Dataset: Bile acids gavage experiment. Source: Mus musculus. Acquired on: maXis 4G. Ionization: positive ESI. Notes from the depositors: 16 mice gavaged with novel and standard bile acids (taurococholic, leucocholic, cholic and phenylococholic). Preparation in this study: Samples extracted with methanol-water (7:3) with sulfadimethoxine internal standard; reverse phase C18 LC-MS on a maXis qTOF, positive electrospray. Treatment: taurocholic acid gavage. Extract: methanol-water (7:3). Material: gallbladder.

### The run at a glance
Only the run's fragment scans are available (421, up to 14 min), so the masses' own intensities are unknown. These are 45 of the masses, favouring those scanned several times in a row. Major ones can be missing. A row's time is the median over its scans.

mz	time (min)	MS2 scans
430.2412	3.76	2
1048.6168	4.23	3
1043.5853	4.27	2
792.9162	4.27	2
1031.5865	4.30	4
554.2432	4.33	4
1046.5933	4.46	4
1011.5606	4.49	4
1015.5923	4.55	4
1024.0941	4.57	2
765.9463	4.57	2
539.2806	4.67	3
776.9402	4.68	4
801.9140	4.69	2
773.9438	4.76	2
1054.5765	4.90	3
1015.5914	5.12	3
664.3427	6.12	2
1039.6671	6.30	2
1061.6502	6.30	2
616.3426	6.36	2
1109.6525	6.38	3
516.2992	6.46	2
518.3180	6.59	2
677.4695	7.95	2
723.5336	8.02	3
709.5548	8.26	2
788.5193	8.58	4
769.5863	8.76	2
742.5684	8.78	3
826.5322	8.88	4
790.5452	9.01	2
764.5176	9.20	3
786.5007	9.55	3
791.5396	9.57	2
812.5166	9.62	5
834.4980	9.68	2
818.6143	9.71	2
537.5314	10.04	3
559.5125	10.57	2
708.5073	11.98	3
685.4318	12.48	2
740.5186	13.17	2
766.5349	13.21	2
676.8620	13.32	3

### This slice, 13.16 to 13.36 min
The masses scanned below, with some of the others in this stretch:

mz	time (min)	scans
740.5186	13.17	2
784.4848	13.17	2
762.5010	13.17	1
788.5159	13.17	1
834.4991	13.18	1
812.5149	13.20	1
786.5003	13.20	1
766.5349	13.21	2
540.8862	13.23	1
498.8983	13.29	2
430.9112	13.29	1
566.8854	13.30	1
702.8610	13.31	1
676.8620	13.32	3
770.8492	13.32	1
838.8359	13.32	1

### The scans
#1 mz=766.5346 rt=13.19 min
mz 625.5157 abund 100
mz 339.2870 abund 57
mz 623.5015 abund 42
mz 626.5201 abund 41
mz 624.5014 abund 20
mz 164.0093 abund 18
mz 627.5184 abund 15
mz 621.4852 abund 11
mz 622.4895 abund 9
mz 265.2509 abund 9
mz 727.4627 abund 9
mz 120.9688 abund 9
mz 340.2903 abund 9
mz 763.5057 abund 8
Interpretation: PE 38:5, C43H76NO8P, [M+H]+; phosphatidylethanolamine by its class-specific fragments. Sum composition; the individual chains are not resolved.
Fragment ions:
  120.9688: C2H2O4P+
  265.2509: C18H33O+

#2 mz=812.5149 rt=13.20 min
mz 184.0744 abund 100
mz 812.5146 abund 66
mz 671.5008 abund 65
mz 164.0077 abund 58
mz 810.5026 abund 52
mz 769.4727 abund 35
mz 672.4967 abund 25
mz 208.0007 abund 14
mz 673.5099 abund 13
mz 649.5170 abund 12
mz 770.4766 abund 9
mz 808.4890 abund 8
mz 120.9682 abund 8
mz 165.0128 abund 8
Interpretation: Tentative composition C45H76NNaO8P+.
Fragment ions:
  120.9682: C2H2O4P+
  164.0077: C2H8NNaO4P+
  769.4727: C43H71NaO8P+ loss of C2H5N
  812.5146: C45H76NNaO8P+ (precursor)

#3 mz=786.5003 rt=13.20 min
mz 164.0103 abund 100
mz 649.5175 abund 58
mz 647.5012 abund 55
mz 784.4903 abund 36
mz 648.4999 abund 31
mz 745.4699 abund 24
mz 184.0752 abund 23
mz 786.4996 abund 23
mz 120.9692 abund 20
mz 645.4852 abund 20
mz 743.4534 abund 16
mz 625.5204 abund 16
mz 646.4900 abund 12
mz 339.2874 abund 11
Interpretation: Tentative composition C43H74NNaO8P+.
Fragment ions:
  120.9692: C2H2O4P+
  645.4852: C41H66NaO4+
  646.4900: C37H70NNaO4P+
  649.5175: C41H70NaO4+
  786.4996: C43H74NNaO8P+ (precursor)

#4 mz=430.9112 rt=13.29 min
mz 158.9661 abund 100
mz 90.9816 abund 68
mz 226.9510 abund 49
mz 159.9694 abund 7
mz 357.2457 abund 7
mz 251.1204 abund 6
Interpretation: Reads as salt cluster ion.

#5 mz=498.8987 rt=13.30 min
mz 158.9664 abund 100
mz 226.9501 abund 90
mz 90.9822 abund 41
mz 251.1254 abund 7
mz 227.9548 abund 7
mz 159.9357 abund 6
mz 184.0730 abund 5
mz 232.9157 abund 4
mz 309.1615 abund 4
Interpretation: Reads as salt cluster ion.

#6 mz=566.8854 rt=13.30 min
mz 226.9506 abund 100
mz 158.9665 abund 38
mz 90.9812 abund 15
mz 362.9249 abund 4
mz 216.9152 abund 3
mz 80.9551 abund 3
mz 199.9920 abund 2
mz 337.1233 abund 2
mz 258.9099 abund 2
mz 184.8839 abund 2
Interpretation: Reads as salt cluster ion.

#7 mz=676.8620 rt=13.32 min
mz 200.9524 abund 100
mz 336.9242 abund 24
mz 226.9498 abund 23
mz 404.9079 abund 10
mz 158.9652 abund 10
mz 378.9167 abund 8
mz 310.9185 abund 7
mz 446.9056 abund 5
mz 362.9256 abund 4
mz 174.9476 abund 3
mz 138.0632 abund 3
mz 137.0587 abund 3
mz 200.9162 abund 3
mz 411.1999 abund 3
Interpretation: Reads as inorganic or metal-containing ion.

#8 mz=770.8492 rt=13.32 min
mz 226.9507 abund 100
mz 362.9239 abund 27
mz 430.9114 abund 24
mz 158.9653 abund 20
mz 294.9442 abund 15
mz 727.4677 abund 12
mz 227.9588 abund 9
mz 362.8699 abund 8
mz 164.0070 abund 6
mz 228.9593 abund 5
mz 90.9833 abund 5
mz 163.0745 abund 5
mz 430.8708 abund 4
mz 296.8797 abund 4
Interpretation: Reads as salt cluster ion. A better scan would help confirm this.

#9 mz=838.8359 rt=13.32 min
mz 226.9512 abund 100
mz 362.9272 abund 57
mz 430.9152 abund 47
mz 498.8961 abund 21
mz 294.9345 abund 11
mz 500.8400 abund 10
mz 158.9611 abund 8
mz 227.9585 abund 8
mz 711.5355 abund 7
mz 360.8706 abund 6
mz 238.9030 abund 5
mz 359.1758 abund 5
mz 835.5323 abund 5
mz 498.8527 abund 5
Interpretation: Reads as salt cluster ion.

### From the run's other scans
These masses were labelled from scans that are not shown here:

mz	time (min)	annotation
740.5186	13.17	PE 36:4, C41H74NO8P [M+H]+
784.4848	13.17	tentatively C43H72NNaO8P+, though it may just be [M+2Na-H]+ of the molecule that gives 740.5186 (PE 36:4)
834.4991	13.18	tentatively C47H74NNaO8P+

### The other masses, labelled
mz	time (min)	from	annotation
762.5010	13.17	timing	probably [M+Na]+ of the molecule that gives 740.5186 (PE 36:4)
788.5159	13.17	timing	probably [M+Na]+ of the molecule that gives 766.5349 (PE 38:5)
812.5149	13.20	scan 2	tentatively C45H76NNaO8P+
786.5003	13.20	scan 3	tentatively C43H74NNaO8P+
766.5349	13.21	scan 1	PE 38:5, C43H76NO8P [M+H]+
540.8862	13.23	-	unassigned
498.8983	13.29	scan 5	probably a salt cluster ion
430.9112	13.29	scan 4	probably a salt cluster ion
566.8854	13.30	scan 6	probably a salt cluster ion
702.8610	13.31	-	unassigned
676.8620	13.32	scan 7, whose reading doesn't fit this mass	unassigned
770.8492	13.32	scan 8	probably a salt cluster ion
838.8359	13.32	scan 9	probably a salt cluster ion

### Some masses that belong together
- At 13.17 min, 2 masses probably come from one molecule, PE 36:4 (C41H74NO8P): 740.5186 [M+H]+ and 762.5010 [M+Na]+.
- At 13.21 min, 2 masses probably come from one molecule, PE 38:5 (C43H76NO8P): 766.5349 [M+H]+ and 788.5159 [M+Na]+.